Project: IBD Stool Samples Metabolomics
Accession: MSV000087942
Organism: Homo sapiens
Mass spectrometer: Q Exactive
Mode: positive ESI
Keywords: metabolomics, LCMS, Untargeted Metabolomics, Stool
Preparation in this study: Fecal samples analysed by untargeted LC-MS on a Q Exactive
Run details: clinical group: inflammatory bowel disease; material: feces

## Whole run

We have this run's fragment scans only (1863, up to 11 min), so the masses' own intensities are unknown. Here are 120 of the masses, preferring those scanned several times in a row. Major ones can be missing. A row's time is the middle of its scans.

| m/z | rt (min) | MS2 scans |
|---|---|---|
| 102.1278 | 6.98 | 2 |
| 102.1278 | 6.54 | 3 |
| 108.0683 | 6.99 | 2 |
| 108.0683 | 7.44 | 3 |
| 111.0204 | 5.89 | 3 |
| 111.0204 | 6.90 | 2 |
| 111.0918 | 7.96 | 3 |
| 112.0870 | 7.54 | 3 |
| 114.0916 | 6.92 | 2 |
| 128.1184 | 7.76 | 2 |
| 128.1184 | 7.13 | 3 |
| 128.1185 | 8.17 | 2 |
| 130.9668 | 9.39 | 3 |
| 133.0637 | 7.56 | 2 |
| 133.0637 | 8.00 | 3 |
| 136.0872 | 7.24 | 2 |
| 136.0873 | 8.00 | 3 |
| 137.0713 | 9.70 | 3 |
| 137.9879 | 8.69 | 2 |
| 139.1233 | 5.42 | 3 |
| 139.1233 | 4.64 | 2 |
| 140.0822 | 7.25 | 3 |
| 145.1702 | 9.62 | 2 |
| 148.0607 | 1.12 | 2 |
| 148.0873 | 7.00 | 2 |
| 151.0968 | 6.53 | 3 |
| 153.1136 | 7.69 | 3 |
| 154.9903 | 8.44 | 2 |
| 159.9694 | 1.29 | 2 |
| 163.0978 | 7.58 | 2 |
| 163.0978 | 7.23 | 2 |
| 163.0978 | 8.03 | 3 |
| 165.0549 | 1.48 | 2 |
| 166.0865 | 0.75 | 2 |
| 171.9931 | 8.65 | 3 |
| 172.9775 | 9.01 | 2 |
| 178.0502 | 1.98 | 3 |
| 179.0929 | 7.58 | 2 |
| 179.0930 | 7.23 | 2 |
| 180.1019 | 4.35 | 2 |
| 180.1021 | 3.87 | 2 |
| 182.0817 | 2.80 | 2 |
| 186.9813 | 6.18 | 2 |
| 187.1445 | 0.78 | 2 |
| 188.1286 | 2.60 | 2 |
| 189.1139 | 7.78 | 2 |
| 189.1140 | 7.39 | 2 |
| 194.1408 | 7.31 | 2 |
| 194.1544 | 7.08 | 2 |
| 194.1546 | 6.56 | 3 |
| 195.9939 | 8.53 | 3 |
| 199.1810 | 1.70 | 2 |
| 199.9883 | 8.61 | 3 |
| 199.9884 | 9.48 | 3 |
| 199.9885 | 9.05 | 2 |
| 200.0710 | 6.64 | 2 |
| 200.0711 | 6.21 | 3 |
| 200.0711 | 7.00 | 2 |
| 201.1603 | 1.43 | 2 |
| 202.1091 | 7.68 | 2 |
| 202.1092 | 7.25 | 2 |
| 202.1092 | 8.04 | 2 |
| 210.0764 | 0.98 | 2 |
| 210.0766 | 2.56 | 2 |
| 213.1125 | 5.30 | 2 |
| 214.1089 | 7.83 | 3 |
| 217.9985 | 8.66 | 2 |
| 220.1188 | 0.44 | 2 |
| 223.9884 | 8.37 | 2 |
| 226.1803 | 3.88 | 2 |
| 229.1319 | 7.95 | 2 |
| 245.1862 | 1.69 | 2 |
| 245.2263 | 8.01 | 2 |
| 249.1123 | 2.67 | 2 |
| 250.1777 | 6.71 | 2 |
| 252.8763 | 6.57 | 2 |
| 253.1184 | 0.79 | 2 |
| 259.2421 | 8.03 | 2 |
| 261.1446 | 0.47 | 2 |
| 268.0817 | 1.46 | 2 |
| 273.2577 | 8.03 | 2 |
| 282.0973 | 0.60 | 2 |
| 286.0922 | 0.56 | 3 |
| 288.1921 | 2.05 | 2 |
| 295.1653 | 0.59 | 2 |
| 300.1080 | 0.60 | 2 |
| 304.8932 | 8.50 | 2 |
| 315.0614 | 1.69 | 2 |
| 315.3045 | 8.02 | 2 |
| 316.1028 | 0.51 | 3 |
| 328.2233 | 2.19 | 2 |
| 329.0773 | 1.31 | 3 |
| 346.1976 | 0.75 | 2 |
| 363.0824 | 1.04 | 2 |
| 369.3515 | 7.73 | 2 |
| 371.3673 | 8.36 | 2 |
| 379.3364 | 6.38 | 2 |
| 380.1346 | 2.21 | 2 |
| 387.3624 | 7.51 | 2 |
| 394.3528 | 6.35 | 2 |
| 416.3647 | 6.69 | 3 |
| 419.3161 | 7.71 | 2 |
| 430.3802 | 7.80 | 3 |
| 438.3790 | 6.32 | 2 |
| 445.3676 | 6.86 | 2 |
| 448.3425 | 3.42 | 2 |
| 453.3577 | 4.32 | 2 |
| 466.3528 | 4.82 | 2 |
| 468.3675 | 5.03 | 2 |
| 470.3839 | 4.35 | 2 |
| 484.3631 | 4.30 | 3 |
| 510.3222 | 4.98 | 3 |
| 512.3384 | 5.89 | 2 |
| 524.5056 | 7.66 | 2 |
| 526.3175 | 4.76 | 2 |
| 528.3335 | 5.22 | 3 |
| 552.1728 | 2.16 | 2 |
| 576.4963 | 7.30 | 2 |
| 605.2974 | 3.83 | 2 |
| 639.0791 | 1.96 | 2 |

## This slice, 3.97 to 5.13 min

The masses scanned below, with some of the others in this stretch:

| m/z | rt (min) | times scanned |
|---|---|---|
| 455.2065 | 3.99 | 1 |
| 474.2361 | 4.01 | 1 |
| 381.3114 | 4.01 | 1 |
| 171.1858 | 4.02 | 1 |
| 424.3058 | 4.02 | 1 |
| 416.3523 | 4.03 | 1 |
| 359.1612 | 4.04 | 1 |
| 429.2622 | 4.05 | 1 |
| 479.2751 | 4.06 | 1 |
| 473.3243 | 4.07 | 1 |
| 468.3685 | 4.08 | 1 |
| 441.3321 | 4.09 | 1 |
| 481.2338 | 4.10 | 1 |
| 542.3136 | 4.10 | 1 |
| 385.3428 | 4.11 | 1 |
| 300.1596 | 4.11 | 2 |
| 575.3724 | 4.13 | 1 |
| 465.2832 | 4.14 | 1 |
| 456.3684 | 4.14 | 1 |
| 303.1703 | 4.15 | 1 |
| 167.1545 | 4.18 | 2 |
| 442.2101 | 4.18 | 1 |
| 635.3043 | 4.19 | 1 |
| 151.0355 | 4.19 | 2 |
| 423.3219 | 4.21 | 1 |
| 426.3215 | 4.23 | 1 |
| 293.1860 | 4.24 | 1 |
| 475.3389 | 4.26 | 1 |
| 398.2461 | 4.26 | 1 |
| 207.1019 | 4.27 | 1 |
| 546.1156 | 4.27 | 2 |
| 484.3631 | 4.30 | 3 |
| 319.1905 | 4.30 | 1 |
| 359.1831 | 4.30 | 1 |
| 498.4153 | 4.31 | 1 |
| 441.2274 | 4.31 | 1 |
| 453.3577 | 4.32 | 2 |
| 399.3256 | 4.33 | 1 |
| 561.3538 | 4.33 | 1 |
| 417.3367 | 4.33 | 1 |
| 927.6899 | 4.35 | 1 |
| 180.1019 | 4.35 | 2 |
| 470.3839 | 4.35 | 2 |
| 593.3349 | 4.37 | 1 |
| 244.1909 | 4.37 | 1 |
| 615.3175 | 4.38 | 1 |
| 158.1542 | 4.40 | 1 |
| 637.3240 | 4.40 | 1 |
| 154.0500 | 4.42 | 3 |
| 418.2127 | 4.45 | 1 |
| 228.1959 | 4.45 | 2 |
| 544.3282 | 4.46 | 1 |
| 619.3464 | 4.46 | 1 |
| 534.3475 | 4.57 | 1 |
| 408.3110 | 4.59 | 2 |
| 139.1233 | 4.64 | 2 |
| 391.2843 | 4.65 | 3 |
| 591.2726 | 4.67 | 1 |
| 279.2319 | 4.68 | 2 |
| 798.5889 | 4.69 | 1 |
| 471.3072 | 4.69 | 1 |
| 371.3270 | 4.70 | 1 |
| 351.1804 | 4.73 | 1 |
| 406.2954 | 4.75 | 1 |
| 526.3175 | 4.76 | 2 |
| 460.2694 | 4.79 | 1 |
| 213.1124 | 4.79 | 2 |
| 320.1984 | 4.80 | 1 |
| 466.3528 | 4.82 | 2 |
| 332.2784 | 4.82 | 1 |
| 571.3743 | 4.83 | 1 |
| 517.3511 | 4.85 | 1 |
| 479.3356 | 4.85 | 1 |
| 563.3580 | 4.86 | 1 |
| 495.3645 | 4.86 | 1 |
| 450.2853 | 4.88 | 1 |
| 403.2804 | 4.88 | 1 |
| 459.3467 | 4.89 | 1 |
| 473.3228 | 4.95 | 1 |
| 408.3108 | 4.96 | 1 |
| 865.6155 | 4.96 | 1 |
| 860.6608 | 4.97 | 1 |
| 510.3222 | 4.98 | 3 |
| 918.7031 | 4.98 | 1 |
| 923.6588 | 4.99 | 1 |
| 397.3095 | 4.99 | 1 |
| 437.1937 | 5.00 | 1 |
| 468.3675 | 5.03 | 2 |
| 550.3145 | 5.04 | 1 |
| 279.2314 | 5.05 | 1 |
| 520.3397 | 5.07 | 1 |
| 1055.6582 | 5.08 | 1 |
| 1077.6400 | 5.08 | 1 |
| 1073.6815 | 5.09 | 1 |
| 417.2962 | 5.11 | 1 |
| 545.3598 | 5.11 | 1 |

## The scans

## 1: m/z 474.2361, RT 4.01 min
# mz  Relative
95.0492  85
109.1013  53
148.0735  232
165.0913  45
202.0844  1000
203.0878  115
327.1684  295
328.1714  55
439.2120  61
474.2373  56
Low-mass fragments fit 109.1013 C8H13+, 95.0492 C6H7O+. No formula scored well. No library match.

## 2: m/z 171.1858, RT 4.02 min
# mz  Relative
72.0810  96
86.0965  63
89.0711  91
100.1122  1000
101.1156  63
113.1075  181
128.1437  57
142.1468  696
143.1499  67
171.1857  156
Likely formula C10H22N2 ([M+H]+, ion C10H23N2+). Confidence 0.88.
Peak formulas, by exact mass:
  72.0810 C4H10N+ (loss of C6H13N)
  86.0965 C5H12N+ (loss of C5H11N)
  100.1122 C6H14N+ (loss of C4H9N)
  113.1075 C6H13N2+ (loss of C4H10)
  128.1437 C8H18N+ (loss of C2H5N)
  171.1857 C10H23N2+ precursor
Possible structures for C10H22N2 [M+H]+ (probability):
  N,N,N',N'-tetraethylethene-1,2-diamine, CCN(C=CN(CC)CC)CC 17%
  something else 83%

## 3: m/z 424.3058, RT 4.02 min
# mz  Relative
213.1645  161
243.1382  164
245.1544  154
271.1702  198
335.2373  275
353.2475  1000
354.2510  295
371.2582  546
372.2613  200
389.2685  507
[M+NH4]+ of C24H38O5; probably 7-Ketodeoxycholic acid, CC(CCC(=O)O)C1CCC2C3C(=O)CC4CC(O)CCC4(C)C3CC(O)C12C or a near isomer. Confidence 0.79.
Peak formulas, by exact mass:
  213.1645 C16H21+
  335.2373 C24H31O+
  353.2475 C24H33O2+
  371.2582 C24H35O3+ (loss of 2 H2O + NH3)
  389.2685 C24H37O4+ (loss of H2O + NH3)
Possible structures for C24H38O5 [M+NH4]+ (probability):
  7-Ketodeoxycholic acid, CC(CCC(=O)O)C1CCC2C3C(=O)CC4CC(O)CCC4(C)C3CC(O)C12C 44%
  something else 56%

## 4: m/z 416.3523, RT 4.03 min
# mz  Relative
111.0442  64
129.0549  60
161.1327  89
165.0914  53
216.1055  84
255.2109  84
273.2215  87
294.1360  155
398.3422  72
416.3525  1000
Ion formula C27H46NO2+; adduct and structure open. Confidence 1.00.
Peak formulas, by exact mass:
  111.0442 C6H7O2+
  161.1327 C12H17+
  165.0914 C10H13O2+
  255.2109 C19H27+ (loss of C8H19NO2)
  273.2215 C19H29O+ (loss of C8H17NO)
  398.3422 C27H44NO+ (loss of H2O)
  416.3525 C27H46NO2+ precursor

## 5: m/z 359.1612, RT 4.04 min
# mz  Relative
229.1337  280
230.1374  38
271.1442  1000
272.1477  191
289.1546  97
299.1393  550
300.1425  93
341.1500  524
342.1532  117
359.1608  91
Ion formula probably C19H23N2O5+. Confidence 0.72.
Peak formulas, by exact mass:
  229.1337 C14H17N2O+ (loss of C5H6O4)
  271.1442 C16H19N2O2+ (loss of C3H4O3)
  289.1546 C16H21N2O3+ (loss of C3H2O2)
  299.1393 C17H19N2O3+ (loss of C2H4O2)
  341.1500 C19H21N2O4+ (loss of H2O)
  359.1608 C19H23N2O5+ precursor

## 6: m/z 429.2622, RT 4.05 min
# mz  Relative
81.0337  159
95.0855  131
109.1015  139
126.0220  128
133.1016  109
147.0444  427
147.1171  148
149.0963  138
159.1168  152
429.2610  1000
Comes out with scan 3, and the two masses fit one molecule, C24H38O5, as [M+NH4]+ there and [M+Na]+ here. So this ion is probably C24H38NaO5+.
Peak formulas, by exact mass:
  81.0337 C5H5O+
  95.0855 C7H11+
  109.1015 C8H13+
  133.1016 C10H13+
  147.0444 C9H7O2+
  147.1171 C11H15+
  149.0963 C10H13O+
  159.1168 C12H15+
  429.2610 C24H38NaO5+ precursor
Possible structures for C24H38O5 [M+Na]+ (probability):
  3-Dehydrocholic acid, CC(CCC(=O)O)C1CCC2C3C(O)CC4CC(=O)CCC4(C)C3CC(O)C12C 11%
  Alfaprostol, COC(=O)CCCC=CCC1C(O)CC(O)C1C#CC(O)CCC1CCCCC1 9%
  3alpha,6beta,7beta-Trihydroxy-5beta-chol-22-en-24-oic Acid, CC(C=CC(=O)O)C1CCC2C3C(O)C(O)C4CC(O)CCC4(C)C3CCC12C 4%
  something else 76%

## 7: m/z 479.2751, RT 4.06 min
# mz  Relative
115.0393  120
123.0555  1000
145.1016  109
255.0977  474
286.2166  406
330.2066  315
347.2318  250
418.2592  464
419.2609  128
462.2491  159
Ion formula C25H39N2O7+; adduct and structure open. Confidence 0.92.
Peak formulas, by exact mass:
  115.0393 C5H7O3+
  123.0555 C6H7N2O+
  145.1016 C11H13+
  255.0977 C11H15N2O5+
  286.2166 C19H28NO+ (loss of C6H11NO6)
  330.2066 C20H28NO3+ (loss of C5H11NO4)
  418.2592 C24H36NO5+ (loss of CH3NO2)
  462.2491 C25H36NO7+ (loss of NH3)

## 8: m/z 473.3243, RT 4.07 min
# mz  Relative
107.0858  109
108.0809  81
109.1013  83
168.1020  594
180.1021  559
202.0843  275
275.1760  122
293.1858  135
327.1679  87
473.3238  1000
Ion formula probably C27H46NaO5+. This ion alone may not settle the call. Some main peaks are unassigned, so the spectrum may be mixed.

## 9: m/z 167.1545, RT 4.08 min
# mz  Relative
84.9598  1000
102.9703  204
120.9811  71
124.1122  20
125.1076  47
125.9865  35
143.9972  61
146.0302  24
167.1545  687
Ion formula probably C10H19N2+. This spectrum alone may not be enough to confirm it. Some main peaks are unassigned, so the spectrum may be mixed.

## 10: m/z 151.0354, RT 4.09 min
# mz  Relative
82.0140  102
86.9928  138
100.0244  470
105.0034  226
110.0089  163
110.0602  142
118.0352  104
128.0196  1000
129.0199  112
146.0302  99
Likely magnesium adduct ion: MgC5H7N2O2+. Confidence 0.79.

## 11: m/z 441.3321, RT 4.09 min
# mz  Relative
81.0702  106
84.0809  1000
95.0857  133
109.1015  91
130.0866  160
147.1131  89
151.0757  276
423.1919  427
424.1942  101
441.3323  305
Likely formula C24H44N2O5 ([M+H]+, ion C24H45N2O5+). Confidence 0.91.
Peak formulas, by exact mass:
  81.0702 C6H9+
  84.0809 C5H10N+
  95.0857 C7H11+
  109.1015 C8H13+
  130.0866 C6H12NO2+
  147.1131 C6H15N2O2+
  151.0757 C9H11O2+
  441.3323 C24H45N2O5+ precursor

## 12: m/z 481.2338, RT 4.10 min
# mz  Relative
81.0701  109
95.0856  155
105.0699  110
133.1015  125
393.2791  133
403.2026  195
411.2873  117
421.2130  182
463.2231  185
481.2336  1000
Level 4: C27H33N2O6+.
Peak formulas, by exact mass:
  81.0701 C6H9+
  95.0856 C7H11+
  105.0699 C8H9+
  133.1015 C10H13+
  403.2026 C25H27N2O3+ (loss of C2H6O3)
  421.2130 C25H29N2O4+ (loss of C2H4O2)
  463.2231 C27H31N2O5+ (loss of H2O)
  481.2336 C27H33N2O6+ precursor

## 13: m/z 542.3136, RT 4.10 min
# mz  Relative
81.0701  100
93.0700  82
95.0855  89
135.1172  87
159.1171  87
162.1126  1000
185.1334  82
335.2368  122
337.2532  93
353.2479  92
Low-mass fragments fit 162.1126 C7H16NO3+, 159.1171 C12H15+, 135.1172 C10H15+, 95.0855 C7H11+, 93.0700 C7H9+, 81.0701 C6H9+. Candidate ion formulas, none certain: C31H44NO7+, score 0.17. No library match.

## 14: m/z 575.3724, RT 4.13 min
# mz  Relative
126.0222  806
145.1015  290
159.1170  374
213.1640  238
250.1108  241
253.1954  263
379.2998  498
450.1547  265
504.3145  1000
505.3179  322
[M+NH4]+ of C29H51NO7S; a weak lead is CC(CCCC(C)C1CCC2C3C(O)CC4CC(O)CCC4(C)C3CC(O)C12C)C(=O)NCCS(=O)(=O)O or something close to it. Confidence 0.52.
Peak formulas, by exact mass:
  126.0222 C2H8NO3S+
  145.1015 C11H13+
  159.1170 C12H15+
  213.1640 C16H21+
  250.1108 C10H20NO4S+
  253.1954 C19H25+
  504.3145 C29H46NO4S+
Possible structures for C29H51NO7S [M+NH4]+ (probability):
  CC(CCCC(C)C1CCC2C3C(O)CC4CC(O)CCC4(C)C3CC(O)C12C)C(=O)NCCS(=O)(=O)O 25%
  something else 75%

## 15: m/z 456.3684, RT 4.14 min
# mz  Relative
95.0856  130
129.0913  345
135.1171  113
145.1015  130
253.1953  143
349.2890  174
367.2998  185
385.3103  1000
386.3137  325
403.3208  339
[M+NH4]+ of C26H46O5; a weak lead is CC(O)C(O)CCC(C)C1CCC2C3C(O)CC4CC(O)CCC4(C)C3CC(O)C12C or something close to it. Confidence 0.52. Class: Steroids and steroid derivatives.
Peak formulas, by exact mass:
  95.0856 C7H11+
  129.0913 C7H13O2+
  135.1171 C10H15+
  145.1015 C11H13+
  367.2998 C26H39O+
  385.3103 C26H41O2+
  403.3208 C26H43O3+ (loss of 2 H2O + NH3)
Possible structures for C26H46O5 [M+NH4]+ (probability):
  CC(O)C(O)CCC(C)C1CCC2C3C(O)CC4CC(O)CCC4(C)C3CC(O)C12C 22%
  CC(CCC(O)CCO)C1CCC2C3C(O)CC4CC(O)CCC4(C)C3CC(O)C12C 13%
  something else 65%

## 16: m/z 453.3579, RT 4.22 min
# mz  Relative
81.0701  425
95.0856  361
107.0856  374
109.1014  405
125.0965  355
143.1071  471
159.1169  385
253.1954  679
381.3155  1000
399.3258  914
[M+H]+ of C27H48O5; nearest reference CC(CO)C(O)CCC(C)C1CCC2C3C(O)CC4CC(O)CCC4(C)C3CC(O)C12C, or a close isomer. Ambiguous: 5beta-Bufol (CC(CCCC(C)(O)CO)C1CCC2C3C(O)CC4CC(O)CCC4(C)C3CC(O)C12C) fits too.
Peak formulas, by exact mass:
  107.0856 C8H11+
  109.1014 C8H13+
  143.1071 C8H15O2+
  159.1169 C12H15+
  381.3155 C27H41O+
  399.3258 C27H43O2+ (loss of 3 H2O)

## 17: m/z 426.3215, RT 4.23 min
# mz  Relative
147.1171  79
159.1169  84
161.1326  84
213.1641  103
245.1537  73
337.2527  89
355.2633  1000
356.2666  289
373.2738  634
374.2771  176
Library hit: cholic acid; C24H40O5; [M+NH4]+; C1(O)CCC2(C)C(C1)CC(O)C1C2CC(O)C2(C)C(C(C)CCC(=O)O)CCC12. A positional isomer or stereoisomer could give the same spectrum.
Peak formulas, by exact mass:
  147.1171 C11H15+
  159.1169 C12H15+
  161.1326 C12H17+
  213.1641 C16H21+
  337.2527 C24H33O+
  355.2633 C24H35O2+
  373.2738 C24H37O3+ (loss of 2 H2O + NH3)

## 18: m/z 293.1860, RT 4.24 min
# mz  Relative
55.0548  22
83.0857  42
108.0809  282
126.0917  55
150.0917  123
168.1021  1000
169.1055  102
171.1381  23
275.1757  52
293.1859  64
Ion formula C16H25N2O3+; adduct and structure open. Confidence 0.98.
Peak formulas, by exact mass:
  83.0857 C6H11+
  108.0809 C7H10N+ (loss of C9H15NO3)
  126.0917 C7H12NO+ (loss of C9H13NO2)
  150.0917 C9H12NO+ (loss of C7H13NO2)
  168.1021 C9H14NO2+ (loss of C7H11NO)
  275.1757 C16H23N2O2+ (loss of H2O)
  293.1859 C16H25N2O3+ precursor

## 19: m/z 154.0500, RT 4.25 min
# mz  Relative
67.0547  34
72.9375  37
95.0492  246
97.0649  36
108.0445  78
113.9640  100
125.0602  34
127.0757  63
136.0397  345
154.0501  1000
Likely formula C7H7NO3 ([M+H]+, ion C7H8NO3+). Confidence 0.96.
Peak formulas, by exact mass:
  67.0547 C5H7+ (loss of C2HNO3)
  95.0492 C6H7O+ (loss of CHNO2)
  108.0445 C6H6NO+ (loss of CH2O2)
  136.0397 C7H6NO2+ (loss of H2O)
  154.0501 C7H8NO3+ precursor
Possible structures for C7H7NO3 [M+H]+ (probability):
  5-Aminosalicylic acid, Nc1ccc(O)c(C(=O)O)c1 17%
  Iso-maleimycin, O=C1NC(=O)C2=C1CC(O)C2 11%
  2-Amino-5-hydroxybenzoic acid, Nc1ccc(O)cc1C(=O)O 9%
  something else 63%

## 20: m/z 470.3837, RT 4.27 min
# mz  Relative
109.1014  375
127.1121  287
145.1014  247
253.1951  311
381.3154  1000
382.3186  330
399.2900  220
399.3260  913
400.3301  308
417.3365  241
Elutes with scan 16, and the two masses fit one molecule, C27H48O5, as [M+H]+ there and [M+NH4]+ here. That would make the ion C27H52NO5+.
Peak formulas, by exact mass:
  109.1014 C8H13+
  127.1121 C8H15O+
  145.1014 C11H13+
  253.1951 C19H25+
  381.3154 C27H41O+
  399.3260 C27H43O2+
  417.3365 C27H45O3+ (loss of 2 H2O + NH3)
Possible structures for C27H48O5 [M+NH4]+ (probability):
  5beta-Bufol, CC(CCCC(C)(O)CO)C1CCC2C3C(O)CC4CC(O)CCC4(C)C3CC(O)C12C 14%
  5b-Cholestane-3a,7a,12a,24,25-pentol, CC(CCC(O)C(C)(C)O)C1CCC2C3C(O)CC4CC(O)CCC4(C)C3CC(O)C12C 8%
  5b-Cholestane-3a,7a,12a,23R,25-pentol, CC(CC(O)CC(C)(C)O)C1CCC2C3C(O)CC4CC(O)CCC4(C)C3CC(O)C12C 5%
  5beta-cholestane-3alpha,7alpha,12alpha,24,26-pentol, CC(CO)C(O)CCC(C)C1CCC2C3C(O)CC4CC(O)CCC4(C)C3CC(O)C12C 4%
  something else 69%

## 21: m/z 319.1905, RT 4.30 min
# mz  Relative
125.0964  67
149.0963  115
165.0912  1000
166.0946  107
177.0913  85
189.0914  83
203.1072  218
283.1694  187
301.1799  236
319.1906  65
Ion formula C19H27O4+; adduct and structure open. Confidence 1.00.
Peak formulas, by exact mass:
  125.0964 C8H13O+ (loss of C11H14O3)
  149.0963 C10H13O+ (loss of C9H14O3)
  165.0912 C10H13O2+ (loss of C9H14O2)
  177.0913 C11H13O2+ (loss of C8H14O2)
  189.0914 C12H13O2+ (loss of C7H14O2)
  203.1072 C13H15O2+ (loss of C6H12O2)
  283.1694 C19H23O2+ (loss of 2 H2O)
  301.1799 C19H25O3+ (loss of H2O)
  319.1906 C19H27O4+ precursor

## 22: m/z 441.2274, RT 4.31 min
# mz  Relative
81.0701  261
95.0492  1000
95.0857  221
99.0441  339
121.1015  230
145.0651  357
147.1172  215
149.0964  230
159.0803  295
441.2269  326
Ion formula C26H33O6+; adduct and structure open. Confidence 1.00.
Peak formulas, by exact mass:
  81.0701 C6H9+
  95.0492 C6H7O+
  95.0857 C7H11+
  99.0441 C5H7O2+
  121.1015 C9H13+
  145.0651 C10H9O+
  147.1172 C11H15+
  149.0964 C10H13O+
  159.0803 C11H11O+
  441.2269 C26H33O6+ precursor

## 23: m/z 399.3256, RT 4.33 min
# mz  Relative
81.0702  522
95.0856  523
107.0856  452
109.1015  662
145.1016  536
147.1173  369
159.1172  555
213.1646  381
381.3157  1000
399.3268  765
Ion formula C27H43O2+; adduct and structure open. Confidence 1.00.
Peak formulas, by exact mass:
  81.0702 C6H9+
  95.0856 C7H11+
  107.0856 C8H11+
  109.1015 C8H13+
  145.1016 C11H13+
  147.1173 C11H15+
  159.1172 C12H15+
  213.1646 C16H21+ (loss of C11H22O2)
  381.3157 C27H41O+ (loss of H2O)
  399.3268 C27H43O2+ precursor

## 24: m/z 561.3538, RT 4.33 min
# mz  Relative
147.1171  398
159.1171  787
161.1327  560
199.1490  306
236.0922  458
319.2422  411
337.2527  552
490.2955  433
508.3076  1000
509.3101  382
Likely formula C31H45NO7 ([M+NH4]+, ion C31H49N2O7+). Confidence 0.92.
Peak formulas, by exact mass:
  147.1171 C11H15+
  159.1171 C12H15+
  161.1327 C12H17+
  199.1490 C15H19+
  236.0922 C12H14NO4+
  319.2422 C24H31+
  337.2527 C24H33O+
  490.2955 C31H40NO4+
  508.3076 C31H42NO5+ (loss of 2 H2O + NH3)
Possible structures for C31H45NO7 [M+NH4]+ (probability):
  CC(CCC(=O)Nc1ccc(O)c(C(=O)O)c1)C1CCC2C3C(O)CC4CC(O)CCC4(C)C3CC(O)C12C (in silico) 15%
  something else 85%

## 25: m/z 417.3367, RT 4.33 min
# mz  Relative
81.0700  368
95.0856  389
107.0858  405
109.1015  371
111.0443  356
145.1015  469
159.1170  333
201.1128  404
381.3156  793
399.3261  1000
Appears at about the same time as scan 16, and together they fit one molecule, C27H48O5, as [M+H]+ there and [M+H-2H2O]+ here. That would make the ion C27H45O3+.
Peak formulas, by exact mass:
  81.0700 C6H9+
  95.0856 C7H11+
  107.0858 C8H11+
  109.1015 C8H13+
  111.0443 C6H7O2+
  145.1015 C11H13+
  159.1170 C12H15+
  381.3156 C27H41O+ (loss of 2 H2O)
  399.3261 C27H43O2+ (loss of H2O)

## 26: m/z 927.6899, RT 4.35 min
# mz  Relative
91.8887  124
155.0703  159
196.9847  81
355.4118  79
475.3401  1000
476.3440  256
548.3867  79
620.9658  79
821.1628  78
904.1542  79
Elutes with scan 16, and the two masses fit one molecule, C27H48O5, as [M+H]+ there and [2M+Na]+ here. So this ion is probably C54H96NaO10+.
Peak formulas, by exact mass:
  155.0703 C8H11O3+
  475.3401 C27H48NaO5+

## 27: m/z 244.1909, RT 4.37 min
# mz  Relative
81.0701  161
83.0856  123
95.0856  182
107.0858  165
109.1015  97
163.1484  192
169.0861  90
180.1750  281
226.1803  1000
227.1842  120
Likely formula C13H25NO3 ([M+H]+, ion C13H26NO3+). Confidence 0.95.
Peak formulas, by exact mass:
  81.0701 C6H9+ (loss of C7H17NO3)
  83.0856 C6H11+ (loss of C7H15NO3)
  95.0856 C7H11+ (loss of C6H15NO3)
  107.0858 C8H11+
  109.1015 C8H13+ (loss of C5H13NO3)
  163.1484 C12H19+
  180.1750 C12H22N+ (loss of CH2O2 + H2O)
  226.1803 C13H24NO2+ (loss of H2O)
Possible structures for C13H25NO3 [M+H]+ (probability):
  13-amino-13-oxotridecanoic acid, NC(=O)CCCCCCCCCCCC(=O)O (in silico) 21%
  something else 79%

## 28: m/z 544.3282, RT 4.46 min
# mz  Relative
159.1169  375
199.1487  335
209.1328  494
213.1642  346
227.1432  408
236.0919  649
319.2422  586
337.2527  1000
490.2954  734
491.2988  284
Likely formula C31H45NO7 ([M+H]+, ion C31H46NO7+). Confidence 0.92. Class: Steroids and steroid derivatives.
Peak formulas, by exact mass:
  159.1169 C12H15+
  199.1487 C15H19+
  209.1328 C16H17+
  213.1642 C16H21+
  227.1432 C16H19O+
  236.0919 C12H14NO4+
  319.2422 C24H31+
  337.2527 C24H33O+
  490.2954 C31H40NO4+ (loss of 3 H2O)
Possible structures for C31H45NO7 [M+H]+ (probability):
  CC(CCC(=O)Nc1ccc(O)c(C(=O)O)c1)C1CCC2C3C(O)CC4CC(O)CCC4(C)C3CC(O)C12C (in silico) 17%
  something else 83%

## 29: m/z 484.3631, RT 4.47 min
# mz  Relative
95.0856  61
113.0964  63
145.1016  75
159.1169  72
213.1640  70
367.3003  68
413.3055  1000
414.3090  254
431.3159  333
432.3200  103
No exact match. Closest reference: trihydroxycholestanoic acid, CC(CCCC(C)C1CCC2C3C(O)CC4CC(O)CCC4(C)C3CC(O)C12C)C(=O)O ([M+NH4]+ 468.3684), shifted by +15.9949 (+O). That gives C27H46O6 ([M+NH4]+). Most simply an extra oxygen (hydroxylated or oxidized form), position undetermined. The scaffold is a hypothesis.
Peak formulas, by exact mass:
  95.0856 C7H11+
  113.0964 C7H13O+
  145.1016 C11H13+
  159.1169 C12H15+
  213.1640 C16H21+
  413.3055 C27H41O3+
  431.3159 C27H43O4+ (loss of 2 H2O + NH3)

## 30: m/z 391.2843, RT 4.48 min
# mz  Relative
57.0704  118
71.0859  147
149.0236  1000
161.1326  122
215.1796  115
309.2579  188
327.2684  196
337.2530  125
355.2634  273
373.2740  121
Ion formula C24H39O4+; adduct and structure open. Confidence 1.00.
Peak formulas, by exact mass:
  57.0704 C4H9+
  71.0859 C5H11+
  149.0236 C8H5O3+
  161.1326 C12H17+
  215.1796 C16H23+ (loss of C8H16O4)
  309.2579 C23H33+
  327.2684 C23H35O+ (loss of CH2O2 + H2O)
  337.2530 C24H33O+ (loss of 3 H2O)
  355.2634 C24H35O2+ (loss of 2 H2O)
  373.2740 C24H37O3+ (loss of H2O)

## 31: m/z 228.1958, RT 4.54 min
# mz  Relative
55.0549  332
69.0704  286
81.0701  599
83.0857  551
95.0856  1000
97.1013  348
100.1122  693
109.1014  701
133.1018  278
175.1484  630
Ion formula C13H26NO2+; adduct and structure open. Confidence 1.00.
Peak formulas, by exact mass:
  55.0549 C4H7+ (loss of C9H19NO2)
  69.0704 C5H9+ (loss of C8H17NO2)
  81.0701 C6H9+ (loss of C7H17NO2)
  83.0857 C6H11+ (loss of C7H15NO2)
  95.0856 C7H11+ (loss of C6H15NO2)
  97.1013 C7H13+ (loss of C6H13NO2)
  100.1122 C6H14N+ (loss of C7H12O2)
  109.1014 C8H13+ (loss of C5H13NO2)
  133.1018 C10H13+
  175.1484 C13H19+ (loss of 2 H2O + NH3)

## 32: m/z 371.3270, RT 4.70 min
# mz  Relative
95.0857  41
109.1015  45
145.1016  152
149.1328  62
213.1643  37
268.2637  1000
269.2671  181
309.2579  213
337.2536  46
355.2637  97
Ion formula C21H43N2O3+; adduct and structure open. Confidence 0.98.
Peak formulas, by exact mass:
  95.0857 C7H11+
  109.1015 C8H13+
  145.1016 C11H13+
  149.1328 C11H17+
  268.2637 C17H34NO+ (loss of C4H9NO2)

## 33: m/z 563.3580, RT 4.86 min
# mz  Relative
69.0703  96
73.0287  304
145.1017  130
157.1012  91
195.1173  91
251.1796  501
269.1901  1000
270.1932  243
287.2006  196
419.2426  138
Likely formula C32H50O8 ([M+H]+, ion C32H51O8+). Confidence 0.98.
Peak formulas, by exact mass:
  69.0703 C5H9+
  73.0287 C3H5O2+
  145.1017 C11H13+
  157.1012 C12H13+
  195.1173 C15H15+
  251.1796 C19H23+
  269.1901 C19H25O+
  287.2006 C19H27O2+
  419.2426 C24H35O6+ (loss of C8H16O2)
Possible structures for C32H50O8 [M+H]+ (probability):
  CC1CCC2(OC1)OC1CC3C4CC=C5CC(O)CC(OC6OCC(O)C(O)C6O)C5(C)C4CCC3(C)C1C2C (in silico) 7%
  CC1CCC2(OC1)OC1CC3C4CC=C5CC(OC6OCC(O)C(O)C6O)CC(O)C5(C)C4CCC3(C)C1C2C (in silico) 3%
  something else 90%

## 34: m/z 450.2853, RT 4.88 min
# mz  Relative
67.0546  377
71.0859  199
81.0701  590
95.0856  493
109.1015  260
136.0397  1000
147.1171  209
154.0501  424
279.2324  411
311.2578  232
Likely formula C25H39NO6 ([M+H]+, ion C25H40NO6+). Confidence 0.97.
Peak formulas, by exact mass:
  67.0546 C5H7+
  71.0859 C5H11+
  81.0701 C6H9+
  95.0856 C7H11+
  109.1015 C8H13+
  136.0397 C7H6NO2+
  147.1171 C11H15+
  154.0501 C7H8NO3+
  279.2324 C18H31O2+ (loss of C7H9NO4)
  311.2578 C19H35O3+ (loss of C6H5NO3)

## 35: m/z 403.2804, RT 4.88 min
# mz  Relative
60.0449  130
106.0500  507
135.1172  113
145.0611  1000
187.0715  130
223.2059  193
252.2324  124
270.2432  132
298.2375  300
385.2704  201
Likely formula C20H38N2O6 ([M+H]+, ion C20H39N2O6+). Confidence 0.96.
Peak formulas, by exact mass:
  60.0449 C2H6NO+
  106.0500 C3H8NO3+
  135.1172 C10H15+
  145.0611 C5H9N2O3+
  187.0715 C7H11N2O4+
  223.2059 C15H27O+ (loss of C5H12N2O5)
  252.2324 C16H30NO+ (loss of C4H9NO5)
  270.2432 C16H32NO2+ (loss of C4H7NO4)
  298.2375 C17H32NO3+ (loss of C3H7NO3)
  385.2704 C20H37N2O5+ (loss of H2O)
Possible structures for C20H38N2O6 [M+H]+ (probability):
  CC(C)CCCCCCCCCC(O)CC(=O)NCC(=O)NC(CO)C(=O)O (in silico) 12%
  CCCCCCCCCCCCC(O)CC(=O)NCC(=O)NC(CO)C(=O)O (in silico) 6%
  something else 82%

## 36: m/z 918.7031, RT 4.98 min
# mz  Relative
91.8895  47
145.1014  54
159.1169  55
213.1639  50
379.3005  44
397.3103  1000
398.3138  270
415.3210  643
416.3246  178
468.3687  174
[2M+NH4]+ of C27H46O5; a weak lead is trihydroxycholestanoic acid, CC(CCCC(C)C1CCC2C3C(O)CC4CC(O)CCC4(C)C3CC(O)C12C)C(=O)O or something close to it. This ion alone may not settle the call. Confidence 0.67.
Peak formulas, by exact mass:
  145.1014 C11H13+
  159.1169 C12H15+
  213.1639 C16H21+
  379.3005 C27H39O+
  397.3103 C27H41O2+
  415.3210 C27H43O3+
  468.3687 C27H50NO5+

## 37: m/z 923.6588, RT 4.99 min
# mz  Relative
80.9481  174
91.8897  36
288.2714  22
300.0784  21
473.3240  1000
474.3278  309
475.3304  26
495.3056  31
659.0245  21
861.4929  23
Comes out with scan 36, and together they fit one molecule, C27H46O5, as [2M+NH4]+ there and [2M+Na]+ here. The ion is then C54H92NaO10+.
Peak formulas, by exact mass:
  473.3240 C27H46NaO5+

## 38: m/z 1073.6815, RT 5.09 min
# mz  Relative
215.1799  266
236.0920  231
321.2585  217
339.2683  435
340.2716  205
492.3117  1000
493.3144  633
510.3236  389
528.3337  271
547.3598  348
No formula scored well. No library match.

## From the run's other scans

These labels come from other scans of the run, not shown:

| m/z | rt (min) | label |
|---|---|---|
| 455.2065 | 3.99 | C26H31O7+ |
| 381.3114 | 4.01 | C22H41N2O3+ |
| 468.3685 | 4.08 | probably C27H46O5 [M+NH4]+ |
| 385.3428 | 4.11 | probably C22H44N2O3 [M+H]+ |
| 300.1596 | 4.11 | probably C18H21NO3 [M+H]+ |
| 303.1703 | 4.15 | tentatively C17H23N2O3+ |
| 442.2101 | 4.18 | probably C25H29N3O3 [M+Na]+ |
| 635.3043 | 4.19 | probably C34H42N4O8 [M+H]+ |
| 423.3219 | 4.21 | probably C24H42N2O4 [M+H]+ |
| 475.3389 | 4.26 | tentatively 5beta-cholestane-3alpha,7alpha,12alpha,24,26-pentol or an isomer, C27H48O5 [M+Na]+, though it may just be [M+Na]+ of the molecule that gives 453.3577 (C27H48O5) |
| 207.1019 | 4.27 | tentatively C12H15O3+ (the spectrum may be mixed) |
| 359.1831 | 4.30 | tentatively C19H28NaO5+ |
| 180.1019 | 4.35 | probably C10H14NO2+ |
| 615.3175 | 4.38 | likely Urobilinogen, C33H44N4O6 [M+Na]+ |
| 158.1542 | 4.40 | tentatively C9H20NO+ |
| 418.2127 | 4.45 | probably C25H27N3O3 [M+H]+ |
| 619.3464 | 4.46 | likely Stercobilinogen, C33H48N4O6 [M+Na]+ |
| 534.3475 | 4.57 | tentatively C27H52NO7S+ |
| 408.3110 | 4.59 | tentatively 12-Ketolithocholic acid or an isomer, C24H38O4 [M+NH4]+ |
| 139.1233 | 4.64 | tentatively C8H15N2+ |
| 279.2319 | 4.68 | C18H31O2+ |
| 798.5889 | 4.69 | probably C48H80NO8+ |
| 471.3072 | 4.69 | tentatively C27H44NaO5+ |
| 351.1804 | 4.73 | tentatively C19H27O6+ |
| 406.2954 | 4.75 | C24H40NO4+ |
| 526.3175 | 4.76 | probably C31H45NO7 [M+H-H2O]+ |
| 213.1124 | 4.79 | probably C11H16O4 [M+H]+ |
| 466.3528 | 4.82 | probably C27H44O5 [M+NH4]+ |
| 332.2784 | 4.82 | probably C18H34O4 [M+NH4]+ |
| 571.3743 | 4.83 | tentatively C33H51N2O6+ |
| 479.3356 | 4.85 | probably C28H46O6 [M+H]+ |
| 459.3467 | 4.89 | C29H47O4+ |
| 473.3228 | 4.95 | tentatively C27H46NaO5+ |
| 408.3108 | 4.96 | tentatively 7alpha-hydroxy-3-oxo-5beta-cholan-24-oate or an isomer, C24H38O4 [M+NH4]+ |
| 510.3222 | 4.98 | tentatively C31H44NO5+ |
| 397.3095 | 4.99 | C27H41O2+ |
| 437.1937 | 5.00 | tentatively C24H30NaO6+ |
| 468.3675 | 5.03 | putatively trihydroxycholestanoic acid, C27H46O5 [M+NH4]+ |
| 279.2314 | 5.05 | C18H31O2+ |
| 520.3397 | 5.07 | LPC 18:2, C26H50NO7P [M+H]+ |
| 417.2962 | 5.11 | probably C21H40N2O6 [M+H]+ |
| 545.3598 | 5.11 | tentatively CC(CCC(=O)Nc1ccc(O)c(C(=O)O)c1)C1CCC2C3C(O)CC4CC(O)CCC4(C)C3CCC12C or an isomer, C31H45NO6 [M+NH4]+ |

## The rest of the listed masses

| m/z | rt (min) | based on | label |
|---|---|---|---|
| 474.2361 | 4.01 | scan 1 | not assigned |
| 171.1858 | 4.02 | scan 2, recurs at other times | probably C10H22N2 [M+H]+ (perhaps background, or a peak's tail) |
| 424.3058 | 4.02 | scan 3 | likely 7-Ketodeoxycholic acid or an isomer, C24H38O5 [M+NH4]+ |
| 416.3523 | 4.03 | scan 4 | C27H46NO2+ |
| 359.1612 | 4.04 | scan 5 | tentatively C19H23N2O5+ |
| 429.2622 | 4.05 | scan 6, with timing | probably [M+Na]+ of the molecule that gives 424.3058 (likely 7-Ketodeoxycholic acid or an isomer) |
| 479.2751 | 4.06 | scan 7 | C25H39N2O7+ |
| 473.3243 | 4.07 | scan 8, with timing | probably [M+Na]+ of the molecule that gives 468.3685 (C27H46O5) |
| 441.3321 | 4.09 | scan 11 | probably C24H44N2O5 [M+H]+ |
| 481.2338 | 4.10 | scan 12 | C27H33N2O6+ |
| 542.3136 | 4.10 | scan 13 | not assigned |
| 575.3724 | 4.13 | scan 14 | tentatively CC(CCCC(C)C1CCC2C3C(O)CC4CC(O)CCC4(C)C3CC(O)C12C)C(=O)NCCS(=O)(=O)O or an isomer, C29H51NO7S [M+NH4]+ |
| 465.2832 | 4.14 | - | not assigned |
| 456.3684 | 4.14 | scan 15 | tentatively CC(O)C(O)CCC(C)C1CCC2C3C(O)CC4CC(O)CCC4(C)C3CC(O)C12C or an isomer, C26H46O5 [M+NH4]+ |
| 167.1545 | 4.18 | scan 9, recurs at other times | tentatively C10H19N2+ (the spectrum may be mixed) (perhaps background, or a peak's tail) |
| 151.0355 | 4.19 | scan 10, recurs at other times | probably a magnesium adduct ion (perhaps background, or a peak's tail) |
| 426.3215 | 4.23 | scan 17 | putatively cholic acid, C24H40O5 [M+NH4]+ |
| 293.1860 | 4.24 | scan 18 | C16H25N2O3+ |
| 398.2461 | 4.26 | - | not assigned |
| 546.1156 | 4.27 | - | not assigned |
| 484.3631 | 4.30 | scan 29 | probably C27H46O6 [M+NH4]+ |
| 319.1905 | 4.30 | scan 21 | C19H27O4+ |
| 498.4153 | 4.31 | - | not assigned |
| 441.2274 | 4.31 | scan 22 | C26H33O6+ |
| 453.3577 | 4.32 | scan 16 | tentatively CC(CO)C(O)CCC(C)C1CCC2C3C(O)CC4CC(O)CCC4(C)C3CC(O)C12C or an isomer, C27H48O5 [M+H]+ |
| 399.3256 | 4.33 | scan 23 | C27H43O2+ |
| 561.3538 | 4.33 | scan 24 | probably C31H45NO7 [M+NH4]+ |
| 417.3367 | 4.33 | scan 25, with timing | probably [M+H-2H2O]+ of the molecule that gives 453.3577 (C27H48O5) |
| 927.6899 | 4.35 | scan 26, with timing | probably [2M+Na]+ of the molecule that gives 453.3577 (C27H48O5) |
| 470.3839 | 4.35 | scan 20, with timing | probably [M+NH4]+ of the molecule that gives 453.3577 (C27H48O5) |
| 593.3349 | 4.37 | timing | probably [M+H]+ of the molecule that gives 615.3175 (likely Urobilinogen) |
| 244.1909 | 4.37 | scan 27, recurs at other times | probably C13H25NO3 [M+H]+ (perhaps background, or a peak's tail) |
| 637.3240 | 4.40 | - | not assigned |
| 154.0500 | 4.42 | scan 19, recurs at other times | probably C7H7NO3 [M+H]+ (perhaps background, or a peak's tail) |
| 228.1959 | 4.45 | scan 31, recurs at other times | C13H26NO2+ (perhaps background, or a peak's tail) |
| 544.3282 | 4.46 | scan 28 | probably C31H45NO7 [M+H]+ |
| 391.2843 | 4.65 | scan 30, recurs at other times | C24H39O4+ (perhaps background, or a peak's tail) |
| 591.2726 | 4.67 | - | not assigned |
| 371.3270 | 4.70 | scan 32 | C21H43N2O3+ |
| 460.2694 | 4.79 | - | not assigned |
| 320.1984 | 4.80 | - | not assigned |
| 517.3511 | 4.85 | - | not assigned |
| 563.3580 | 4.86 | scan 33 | probably C32H50O8 [M+H]+ |
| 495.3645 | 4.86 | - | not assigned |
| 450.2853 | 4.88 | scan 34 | probably C25H39NO6 [M+H]+ |
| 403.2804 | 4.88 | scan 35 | probably C20H38N2O6 [M+H]+ |
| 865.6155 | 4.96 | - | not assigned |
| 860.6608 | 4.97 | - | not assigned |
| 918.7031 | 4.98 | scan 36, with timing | probably [2M+NH4]+ of the molecule that gives 468.3675 (putatively trihydroxycholestanoic acid) |
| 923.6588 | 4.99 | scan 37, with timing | probably [2M+Na]+ of the molecule that gives 468.3675 (putatively trihydroxycholestanoic acid) |
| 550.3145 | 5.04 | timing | probably [M+Na]+ of the molecule that gives 545.3598 (C31H45NO6) |
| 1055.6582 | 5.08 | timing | probably [2M+H]+ of the molecule that gives 545.3598 (C31H45NO6) |
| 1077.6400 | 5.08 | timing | probably [2M+Na]+ of the molecule that gives 545.3598 (C31H45NO6) |
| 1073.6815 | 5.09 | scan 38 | not assigned |

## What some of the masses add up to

- At 4.02 min, 2 masses probably come from one molecule, likely 7-Ketodeoxycholic acid or an isomer (C24H38O5): 424.3058 [M+NH4]+ and 429.2622 [M+Na]+.
- At 4.08 min, 2 masses probably come from one molecule, C27H46O5: 468.3685 [M+NH4]+ and 473.3243 [M+Na]+.
- At 4.32 min, 4 masses probably come from one molecule, tentatively CC(CO)C(O)CCC(C)C1CCC2C3C(O)CC4CC(O)CCC4(C)C3CC(O)C12C or an isomer (C27H48O5): 453.3577 [M+H]+, 470.3839 [M+NH4]+, 417.3367 [M+H-2H2O]+ and 927.6899 [2M+Na]+.
- At 4.38 min, 2 masses probably come from one molecule, likely Urobilinogen (C33H44N4O6): 615.3175 [M+Na]+ and 593.3349 [M+H]+.
- At 5.03 min, 3 masses probably come from one molecule, putatively trihydroxycholestanoic acid (C27H46O5): 468.3675 [M+NH4]+, 923.6588 [2M+Na]+ and 918.7031 [2M+NH4]+.
- At 5.11 min, 4 masses probably come from one molecule, tentatively CC(CCC(=O)Nc1ccc(O)c(C(=O)O)c1)C1CCC2C3C(O)CC4CC(O)CCC4(C)C3CCC12C or an isomer (C31H45NO6): 545.3598 [M+NH4]+, 550.3145 [M+Na]+, 1055.6582 [2M+H]+ and 1077.6400 [2M+Na]+.